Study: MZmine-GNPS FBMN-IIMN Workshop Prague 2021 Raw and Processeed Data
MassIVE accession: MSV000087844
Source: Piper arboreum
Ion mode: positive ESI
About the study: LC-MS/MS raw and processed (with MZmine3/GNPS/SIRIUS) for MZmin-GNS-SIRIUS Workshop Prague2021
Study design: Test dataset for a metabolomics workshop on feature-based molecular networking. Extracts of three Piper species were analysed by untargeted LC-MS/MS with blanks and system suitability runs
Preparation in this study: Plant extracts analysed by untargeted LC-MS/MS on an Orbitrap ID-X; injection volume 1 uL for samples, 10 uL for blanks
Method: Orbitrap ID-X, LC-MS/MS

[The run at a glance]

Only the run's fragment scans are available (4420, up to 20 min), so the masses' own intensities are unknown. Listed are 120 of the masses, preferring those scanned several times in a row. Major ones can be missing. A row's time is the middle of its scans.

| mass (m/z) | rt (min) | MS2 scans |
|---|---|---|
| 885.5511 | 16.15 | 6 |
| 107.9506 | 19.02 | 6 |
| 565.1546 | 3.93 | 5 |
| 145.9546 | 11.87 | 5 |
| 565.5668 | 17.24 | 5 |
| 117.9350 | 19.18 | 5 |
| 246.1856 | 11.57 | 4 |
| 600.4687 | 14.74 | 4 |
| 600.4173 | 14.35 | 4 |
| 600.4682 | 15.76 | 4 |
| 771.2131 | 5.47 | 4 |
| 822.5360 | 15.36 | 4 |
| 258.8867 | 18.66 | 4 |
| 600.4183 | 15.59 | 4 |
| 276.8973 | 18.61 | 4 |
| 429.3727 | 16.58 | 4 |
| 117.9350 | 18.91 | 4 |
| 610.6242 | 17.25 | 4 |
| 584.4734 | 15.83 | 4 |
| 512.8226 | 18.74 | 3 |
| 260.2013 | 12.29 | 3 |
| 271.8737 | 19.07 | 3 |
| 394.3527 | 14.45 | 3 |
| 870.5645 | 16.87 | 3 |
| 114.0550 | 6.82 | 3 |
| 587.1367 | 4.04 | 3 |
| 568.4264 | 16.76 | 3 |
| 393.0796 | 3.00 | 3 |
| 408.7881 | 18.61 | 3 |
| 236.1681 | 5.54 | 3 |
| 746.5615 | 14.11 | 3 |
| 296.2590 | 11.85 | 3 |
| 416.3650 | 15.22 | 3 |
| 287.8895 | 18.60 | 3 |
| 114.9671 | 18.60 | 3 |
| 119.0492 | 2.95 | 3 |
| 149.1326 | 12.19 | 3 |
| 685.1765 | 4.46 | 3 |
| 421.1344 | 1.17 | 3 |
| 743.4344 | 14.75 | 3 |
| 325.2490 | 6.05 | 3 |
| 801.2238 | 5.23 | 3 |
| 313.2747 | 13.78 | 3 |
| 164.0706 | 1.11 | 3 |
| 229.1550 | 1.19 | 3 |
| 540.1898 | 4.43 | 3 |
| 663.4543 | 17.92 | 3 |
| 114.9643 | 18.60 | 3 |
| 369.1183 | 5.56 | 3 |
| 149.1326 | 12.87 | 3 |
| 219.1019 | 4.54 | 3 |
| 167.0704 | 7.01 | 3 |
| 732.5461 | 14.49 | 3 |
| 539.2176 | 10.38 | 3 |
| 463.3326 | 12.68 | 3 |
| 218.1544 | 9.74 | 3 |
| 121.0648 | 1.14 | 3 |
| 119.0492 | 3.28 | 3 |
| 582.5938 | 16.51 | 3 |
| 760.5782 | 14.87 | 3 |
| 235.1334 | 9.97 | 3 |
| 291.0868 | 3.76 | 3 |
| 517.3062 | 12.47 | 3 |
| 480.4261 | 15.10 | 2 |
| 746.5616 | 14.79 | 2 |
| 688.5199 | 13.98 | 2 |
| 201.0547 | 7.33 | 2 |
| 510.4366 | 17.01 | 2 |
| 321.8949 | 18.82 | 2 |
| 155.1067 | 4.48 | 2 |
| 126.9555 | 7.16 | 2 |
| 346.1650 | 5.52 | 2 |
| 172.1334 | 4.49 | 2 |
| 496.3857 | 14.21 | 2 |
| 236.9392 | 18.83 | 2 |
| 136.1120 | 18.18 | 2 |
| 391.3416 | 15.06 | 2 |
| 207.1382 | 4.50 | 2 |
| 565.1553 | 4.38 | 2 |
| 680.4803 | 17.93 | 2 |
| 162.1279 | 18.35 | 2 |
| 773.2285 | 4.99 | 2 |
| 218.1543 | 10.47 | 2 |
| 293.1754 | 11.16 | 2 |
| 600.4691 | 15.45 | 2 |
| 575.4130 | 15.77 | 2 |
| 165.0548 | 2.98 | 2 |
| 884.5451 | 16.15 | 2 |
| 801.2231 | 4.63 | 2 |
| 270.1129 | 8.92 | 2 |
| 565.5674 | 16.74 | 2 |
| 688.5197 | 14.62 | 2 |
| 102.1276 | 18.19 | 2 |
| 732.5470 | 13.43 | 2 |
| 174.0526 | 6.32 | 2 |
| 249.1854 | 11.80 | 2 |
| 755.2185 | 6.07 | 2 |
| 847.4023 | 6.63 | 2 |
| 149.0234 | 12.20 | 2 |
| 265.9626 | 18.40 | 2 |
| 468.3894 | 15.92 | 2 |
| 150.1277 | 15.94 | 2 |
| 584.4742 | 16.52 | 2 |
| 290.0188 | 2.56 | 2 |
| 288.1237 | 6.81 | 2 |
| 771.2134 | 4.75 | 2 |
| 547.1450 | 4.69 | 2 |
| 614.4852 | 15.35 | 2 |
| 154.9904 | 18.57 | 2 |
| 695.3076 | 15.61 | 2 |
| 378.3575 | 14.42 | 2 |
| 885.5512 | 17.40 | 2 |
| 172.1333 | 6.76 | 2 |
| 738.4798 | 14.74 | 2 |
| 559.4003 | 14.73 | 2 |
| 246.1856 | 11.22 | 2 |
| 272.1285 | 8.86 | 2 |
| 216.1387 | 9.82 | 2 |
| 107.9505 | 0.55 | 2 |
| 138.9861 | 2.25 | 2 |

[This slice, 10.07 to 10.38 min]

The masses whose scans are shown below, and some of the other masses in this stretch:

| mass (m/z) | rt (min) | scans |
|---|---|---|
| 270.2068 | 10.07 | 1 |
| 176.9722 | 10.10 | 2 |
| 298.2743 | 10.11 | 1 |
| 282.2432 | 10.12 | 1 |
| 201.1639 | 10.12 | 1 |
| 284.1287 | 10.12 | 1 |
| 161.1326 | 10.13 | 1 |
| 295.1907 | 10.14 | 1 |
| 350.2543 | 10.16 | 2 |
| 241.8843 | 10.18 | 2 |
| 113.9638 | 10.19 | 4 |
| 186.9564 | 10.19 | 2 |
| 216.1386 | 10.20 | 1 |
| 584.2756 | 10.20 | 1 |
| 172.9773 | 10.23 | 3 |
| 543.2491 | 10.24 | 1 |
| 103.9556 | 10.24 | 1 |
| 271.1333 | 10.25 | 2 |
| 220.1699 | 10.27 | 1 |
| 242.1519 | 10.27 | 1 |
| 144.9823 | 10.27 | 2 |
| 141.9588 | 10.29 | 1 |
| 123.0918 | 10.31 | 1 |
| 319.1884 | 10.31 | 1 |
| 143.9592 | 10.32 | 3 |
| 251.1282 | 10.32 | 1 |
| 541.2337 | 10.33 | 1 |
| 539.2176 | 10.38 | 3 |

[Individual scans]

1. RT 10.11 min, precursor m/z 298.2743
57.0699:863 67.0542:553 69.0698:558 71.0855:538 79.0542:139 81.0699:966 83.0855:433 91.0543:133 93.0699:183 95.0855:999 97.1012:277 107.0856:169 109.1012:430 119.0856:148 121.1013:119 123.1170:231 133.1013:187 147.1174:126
Composition C18H36NO2+; not identified further.
Peak formulas, by exact mass: 57.0699 C4H9+ | 67.0542 C5H7+ | 69.0698 C5H9+ | 71.0855 C5H11+ | 79.0542 C6H7+ | 81.0699 C6H9+ | 83.0855 C6H11+ | 91.0543 C7H7+ | 93.0699 C7H9+ | 95.0855 C7H11+ | 97.1012 C7H13+ | 107.0856 C8H11+ | 109.1012 C8H13+ | 119.0856 C9H11+ | 121.1013 C9H13+ | 123.1170 C9H15+ | 133.1013 C10H13+ | 147.1174 C11H15+

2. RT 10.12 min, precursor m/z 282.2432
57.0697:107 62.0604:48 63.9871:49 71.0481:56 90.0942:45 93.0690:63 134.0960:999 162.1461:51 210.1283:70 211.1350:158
Best ion formula, uncertain: C17H32NO2+.
Peak formulas, by exact mass: 57.0697 C4H9+ | 62.0604 C2H8NO+ | 71.0481 C4H7O+ | 93.0690 C7H9+ | 134.0960 C9H12N+

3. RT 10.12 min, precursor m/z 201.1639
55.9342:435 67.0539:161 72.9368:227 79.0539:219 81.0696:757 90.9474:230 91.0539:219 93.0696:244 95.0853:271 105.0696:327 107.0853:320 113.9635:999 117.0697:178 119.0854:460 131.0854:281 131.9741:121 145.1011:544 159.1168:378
Composition C15H21+; not identified further.
Peak formulas, by exact mass: 67.0539 C5H7+ | 79.0539 C6H7+ | 81.0696 C6H9+ | 91.0539 C7H7+ | 93.0696 C7H9+ | 95.0853 C7H11+ | 105.0696 C8H9+ | 107.0853 C8H11+ | 117.0697 C9H9+ | 119.0854 C9H11+ | 131.0854 C10H11+ | 145.1011 C11H13+ | 159.1168 C12H15+

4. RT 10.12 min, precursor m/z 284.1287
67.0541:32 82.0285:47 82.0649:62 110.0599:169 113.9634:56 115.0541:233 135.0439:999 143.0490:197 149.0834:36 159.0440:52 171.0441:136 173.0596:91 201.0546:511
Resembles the [M+H]+ spectrum of Piperine (O=C(C=CC=Cc1ccc2c(c1)OCO2)N1CCCCC1, m/z 286.1438); the precursor differs by -H2. Ion C17H18NO3+, neutral C17H17NO3. Most simply two fewer hydrogens (one more ring or double bond), position undetermined.
Peak formulas, by exact mass: 67.0541 C5H7+ | 82.0649 C5H8N+ | 110.0599 C6H8NO+ | 115.0541 C9H7+ | 135.0439 C8H7O2+ | 143.0490 C10H7O+ | 159.0440 C10H7O2+ | 171.0441 C11H7O2+ | 173.0596 C11H9O2+ | 201.0546 C12H9O3+

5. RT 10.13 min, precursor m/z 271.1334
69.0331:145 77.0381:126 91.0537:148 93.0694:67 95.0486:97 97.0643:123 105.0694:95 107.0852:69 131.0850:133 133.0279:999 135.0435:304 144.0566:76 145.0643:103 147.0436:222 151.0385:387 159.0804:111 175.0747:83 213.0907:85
Best ion formula, uncertain: C17H19O3+.
Peak formulas, by exact mass: 69.0331 C4H5O+ | 77.0381 C6H5+ | 91.0537 C7H7+ | 93.0694 C7H9+ | 95.0486 C6H7O+ | 97.0643 C6H9O+ | 105.0694 C8H9+ | 107.0852 C8H11+ | 131.0850 C10H11+ | 133.0279 C8H5O2+ | 135.0435 C8H7O2+ | 145.0643 C10H9O+ | 147.0436 C9H7O2+ | 151.0385 C8H7O3+ | 159.0804 C11H11O+ | 175.0747 C11H11O2+ | 213.0907 C14H13O2+

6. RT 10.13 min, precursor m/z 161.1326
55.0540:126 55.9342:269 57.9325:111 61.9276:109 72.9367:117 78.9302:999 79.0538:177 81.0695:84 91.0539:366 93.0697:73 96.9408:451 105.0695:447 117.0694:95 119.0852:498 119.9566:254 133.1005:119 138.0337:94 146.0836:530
Best ion formula, uncertain: C12H17+. Some main peaks are unassigned, so the spectrum may be mixed.

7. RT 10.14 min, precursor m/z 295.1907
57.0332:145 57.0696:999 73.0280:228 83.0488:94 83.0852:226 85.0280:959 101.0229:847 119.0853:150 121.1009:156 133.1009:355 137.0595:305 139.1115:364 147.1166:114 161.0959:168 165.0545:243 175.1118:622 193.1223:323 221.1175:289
Composition C17H27O4+; not identified further.
Peak formulas, by exact mass: 57.0332 C3H5O+ | 57.0696 C4H9+ | 73.0280 C3H5O2+ | 83.0488 C5H7O+ | 83.0852 C6H11+ | 85.0280 C4H5O2+ | 101.0229 C4H5O3+ | 119.0853 C9H11+ | 121.1009 C9H13+ | 133.1009 C10H13+ | 137.0595 C8H9O2+ | 139.1115 C9H15O+ | 147.1166 C11H15+ | 161.0959 C11H13O+ | 165.0545 C9H9O3+ | 175.1118 C12H15O+ | 193.1223 C12H17O2+ | 221.1175 C13H17O3+

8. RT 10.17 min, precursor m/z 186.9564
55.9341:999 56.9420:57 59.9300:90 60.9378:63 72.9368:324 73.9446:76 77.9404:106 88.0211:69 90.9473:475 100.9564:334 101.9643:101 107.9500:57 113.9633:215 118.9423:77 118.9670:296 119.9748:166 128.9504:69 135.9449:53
Likely inorganic or metal-containing ion.

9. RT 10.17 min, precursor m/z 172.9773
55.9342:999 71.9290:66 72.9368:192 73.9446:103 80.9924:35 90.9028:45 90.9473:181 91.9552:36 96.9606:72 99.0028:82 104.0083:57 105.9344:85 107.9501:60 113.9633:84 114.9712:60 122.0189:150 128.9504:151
Likely inorganic or metal-containing ion.

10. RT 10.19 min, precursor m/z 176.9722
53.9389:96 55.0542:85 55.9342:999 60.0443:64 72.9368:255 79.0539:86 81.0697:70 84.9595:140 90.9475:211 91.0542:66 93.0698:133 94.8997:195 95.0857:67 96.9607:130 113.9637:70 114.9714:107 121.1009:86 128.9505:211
Likely inorganic or metal-containing ion.

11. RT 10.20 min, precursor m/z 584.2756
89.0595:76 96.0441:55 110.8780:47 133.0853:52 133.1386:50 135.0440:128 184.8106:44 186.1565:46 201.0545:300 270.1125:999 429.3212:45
Best ion formula, uncertain: C34H38N3O6+. This ion alone may not settle the call.
Peak formulas, by exact mass: 96.0441 C5H6NO+ | 135.0440 C8H7O2+ | 201.0545 C12H9O3+ | 270.1125 C16H16NO3+

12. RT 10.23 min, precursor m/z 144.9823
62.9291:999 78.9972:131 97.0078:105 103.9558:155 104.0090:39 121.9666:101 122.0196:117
Likely inorganic or metal-containing ion.

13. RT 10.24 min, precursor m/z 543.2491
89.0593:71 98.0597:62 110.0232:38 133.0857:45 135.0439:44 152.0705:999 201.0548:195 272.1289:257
Best ion formula, uncertain: C32H35N2O6+. Class: Benzodioxoles.
Peak formulas, by exact mass: 98.0597 C5H8NO+ | 135.0439 C8H7O2+ | 152.0705 C8H10NO2+ | 201.0548 C12H9O3+ | 272.1289 C19H16N2+•
Structure candidates, most likely first: 18% Piperyline, O=C(C=CC=Cc1ccc2c(c1)OCO2)N1CCCC1 as [2M+H]+ | 11% O=C(C1C(C=Cc2ccc3c(c2)OCO3)C(C=Cc2ccc3c(c2)OCO3)C1C(=O)N1CCCC1)N1CCCC1 as [M+H]+ (in silico) | 3% O=C(C=CC1C(C=Cc2ccc3c(c2)OCO3)C(C(=O)N2CCCC2)C1c1ccc2c(c1)OCO2)N1CCCC1 as [M+H]+ (in silico) | 68% something else

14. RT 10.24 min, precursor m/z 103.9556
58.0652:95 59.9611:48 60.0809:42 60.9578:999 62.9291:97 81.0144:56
Likely inorganic or metal-containing ion.

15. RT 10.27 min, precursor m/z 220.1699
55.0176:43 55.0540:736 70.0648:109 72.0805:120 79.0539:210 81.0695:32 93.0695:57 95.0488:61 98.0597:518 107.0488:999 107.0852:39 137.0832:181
Tentatively the lipid FA 10:3 amide of pyrrolidine (C14H21NO, [M+H]+).
Peak formulas, by exact mass: 55.0176 C3H3O+ | 55.0540 C4H7+ | 70.0648 C4H8N+ | 72.0805 C4H10N+ | 79.0539 C6H7+ | 93.0695 C7H9+ | 95.0488 C6H7O+ | 98.0597 C5H8NO+ | 107.0488 C7H7O+ | 137.0832 C8H11NO+•

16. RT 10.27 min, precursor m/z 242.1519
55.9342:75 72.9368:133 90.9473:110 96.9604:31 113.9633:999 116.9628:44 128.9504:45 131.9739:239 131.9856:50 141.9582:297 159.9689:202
Comes out with scan 15, and together they fit one molecule, C14H21NO, as [M+H]+ there and [M+Na]+ here. That would make the ion C14H21NNaO+.

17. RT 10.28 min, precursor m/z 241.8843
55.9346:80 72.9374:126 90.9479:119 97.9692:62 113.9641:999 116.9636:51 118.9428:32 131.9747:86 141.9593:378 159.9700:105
Likely inorganic or metal-containing ion.

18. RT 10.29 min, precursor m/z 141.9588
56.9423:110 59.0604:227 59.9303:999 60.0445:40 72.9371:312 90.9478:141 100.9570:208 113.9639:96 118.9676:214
Likely inorganic or metal-containing ion.

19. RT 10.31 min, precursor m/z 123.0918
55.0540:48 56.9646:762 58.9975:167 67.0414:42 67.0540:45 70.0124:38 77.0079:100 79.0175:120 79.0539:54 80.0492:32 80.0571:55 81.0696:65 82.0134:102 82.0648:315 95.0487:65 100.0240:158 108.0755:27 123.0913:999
Fragments with one fitting formula: 82.0648 C5H8N+, 81.0696 C6H9+, 79.0539 C6H7+, 67.0540 C5H7+, 55.0540 C4H7+.

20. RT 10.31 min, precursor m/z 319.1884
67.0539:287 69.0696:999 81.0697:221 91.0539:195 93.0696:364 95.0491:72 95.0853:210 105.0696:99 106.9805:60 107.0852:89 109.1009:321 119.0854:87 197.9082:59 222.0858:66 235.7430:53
Fragments with one fitting formula: 119.0854 C9H11+, 109.1009 C8H13+, 107.0852 C8H11+, 105.0696 C8H9+, 95.0853 C7H11+, 95.0491 C6H7O+, 93.0696 C7H9+, 91.0539 C7H7+, 81.0697 C6H9+, 69.0696 C5H9+, 67.0539 C5H7+. Candidate ion formulas, none certain: C17H28NaO4+ 0.14.

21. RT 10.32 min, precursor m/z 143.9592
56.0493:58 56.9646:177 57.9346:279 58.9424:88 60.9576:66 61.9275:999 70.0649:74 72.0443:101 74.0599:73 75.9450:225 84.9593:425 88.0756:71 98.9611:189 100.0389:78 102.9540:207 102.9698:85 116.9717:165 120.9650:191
Likely inorganic or metal-containing ion.

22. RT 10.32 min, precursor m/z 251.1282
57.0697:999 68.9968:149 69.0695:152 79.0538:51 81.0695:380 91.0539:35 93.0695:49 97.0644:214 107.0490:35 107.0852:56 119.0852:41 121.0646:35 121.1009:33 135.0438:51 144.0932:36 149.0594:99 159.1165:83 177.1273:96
Likely formula C14H18O4 ([M+H]+, ion C14H19O4+).
Peak formulas, by exact mass: 57.0697 C4H9+ | 68.9968 C3HO2+ | 69.0695 C5H9+ | 79.0538 C6H7+ | 81.0695 C6H9+ | 93.0695 C7H9+ | 97.0644 C6H9O+ | 107.0852 C8H11+ | 119.0852 C9H11+ | 135.0438 C8H7O2+ | 149.0594 C9H9O2+ | 159.1165 C12H15+ | 177.1273 C12H17O+
Structure candidates for C14H18O4 [M+H]+, most likely first: 10% 3,6-ditert-butylfuro[3,2-b]furan-2,5-dione, CC(C)(C)C1=C2OC(=O)C(C(C)(C)C)=C2OC1=O | 7% 1,4-ditert-butylfuro[3,4-c]furan-3,6-dione, CC(C)(C)C1=C2C(=O)OC(C(C)(C)C)=C2C(=O)O1 | 6% C=CC1(C)COC(=O)C12OC(C(C)CC)=CC2=O | 77% something else

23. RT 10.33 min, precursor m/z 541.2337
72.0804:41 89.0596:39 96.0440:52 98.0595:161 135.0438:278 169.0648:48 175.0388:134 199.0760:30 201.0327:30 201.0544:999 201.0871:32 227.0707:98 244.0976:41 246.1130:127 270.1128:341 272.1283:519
Composition C32H33N2O6+; not identified further. Class: Benzodioxoles.
Peak formulas, by exact mass: 72.0804 C4H10N+ | 96.0440 C5H6NO+ | 98.0595 C5H8NO+ | 135.0438 C8H7O2+ | 169.0648 C12H9O+ | 175.0388 C10H7O3+ | 201.0544 C12H9O3+ | 270.1128 C16H16NO3+ | 272.1283 C16H18NO3+

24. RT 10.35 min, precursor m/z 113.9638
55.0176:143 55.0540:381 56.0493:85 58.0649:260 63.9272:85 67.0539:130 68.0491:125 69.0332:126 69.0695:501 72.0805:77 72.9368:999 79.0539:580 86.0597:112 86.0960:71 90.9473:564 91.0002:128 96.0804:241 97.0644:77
Reads as iron adduct ion (FeC2H4NO+). This scan alone may not settle the call.

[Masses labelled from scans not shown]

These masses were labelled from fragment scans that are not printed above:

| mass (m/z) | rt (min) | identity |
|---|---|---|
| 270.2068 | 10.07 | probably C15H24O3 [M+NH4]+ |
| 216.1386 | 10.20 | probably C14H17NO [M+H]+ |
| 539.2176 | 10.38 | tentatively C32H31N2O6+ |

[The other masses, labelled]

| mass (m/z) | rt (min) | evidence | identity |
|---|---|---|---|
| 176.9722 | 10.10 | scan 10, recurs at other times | probably an inorganic or metal-containing ion (perhaps background, or a peak's tail) |
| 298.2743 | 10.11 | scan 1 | C18H36NO2+ |
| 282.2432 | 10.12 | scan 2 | tentatively C17H32NO2+ |
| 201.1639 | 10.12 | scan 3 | C15H21+ |
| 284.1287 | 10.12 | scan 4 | probably C17H17NO3 [M+H]+ |
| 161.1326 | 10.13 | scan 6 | tentatively C12H17+ (the spectrum may be mixed) |
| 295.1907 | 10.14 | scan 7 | C17H27O4+ |
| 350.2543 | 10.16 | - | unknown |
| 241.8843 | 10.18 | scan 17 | probably an inorganic or metal-containing ion |
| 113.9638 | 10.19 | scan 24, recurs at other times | probably an iron adduct ion (perhaps background, or a peak's tail) |
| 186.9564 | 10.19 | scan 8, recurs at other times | probably an inorganic or metal-containing ion (perhaps background, or a peak's tail) |
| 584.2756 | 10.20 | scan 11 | tentatively C34H38N3O6+ |
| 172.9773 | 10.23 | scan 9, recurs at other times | probably an inorganic or metal-containing ion (perhaps background, or a peak's tail) |
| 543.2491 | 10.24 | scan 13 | tentatively C32H35N2O6+ |
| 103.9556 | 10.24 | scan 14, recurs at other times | probably an inorganic or metal-containing ion (perhaps background, or a peak's tail) |
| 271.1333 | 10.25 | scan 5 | tentatively C17H19O3+ |
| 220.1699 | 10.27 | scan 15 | tentatively FA 10:3 amide of pyrrolidine, C14H21NO [M+H]+ |
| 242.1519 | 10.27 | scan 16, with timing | probably [M+Na]+ of the molecule that gives 220.1699 (tentatively FA 10:3 amide of pyrrolidine) |
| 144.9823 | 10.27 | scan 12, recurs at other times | probably an inorganic or metal-containing ion (perhaps background, or a peak's tail) |
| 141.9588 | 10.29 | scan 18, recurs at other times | probably an inorganic or metal-containing ion (perhaps background, or a peak's tail) |
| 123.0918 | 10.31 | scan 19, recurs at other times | unknown (perhaps background, or a peak's tail) |
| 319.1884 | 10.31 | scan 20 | unknown |
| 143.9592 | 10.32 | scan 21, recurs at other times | probably an inorganic or metal-containing ion (perhaps background, or a peak's tail) |
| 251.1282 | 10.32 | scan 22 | probably C14H18O4 [M+H]+ |
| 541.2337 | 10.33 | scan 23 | C32H33N2O6+ |

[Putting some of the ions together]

- At 10.27 min, 2 masses probably come from one molecule, tentatively FA 10:3 amide of pyrrolidine (C14H21NO): 220.1699 [M+H]+ and 242.1519 [M+Na]+.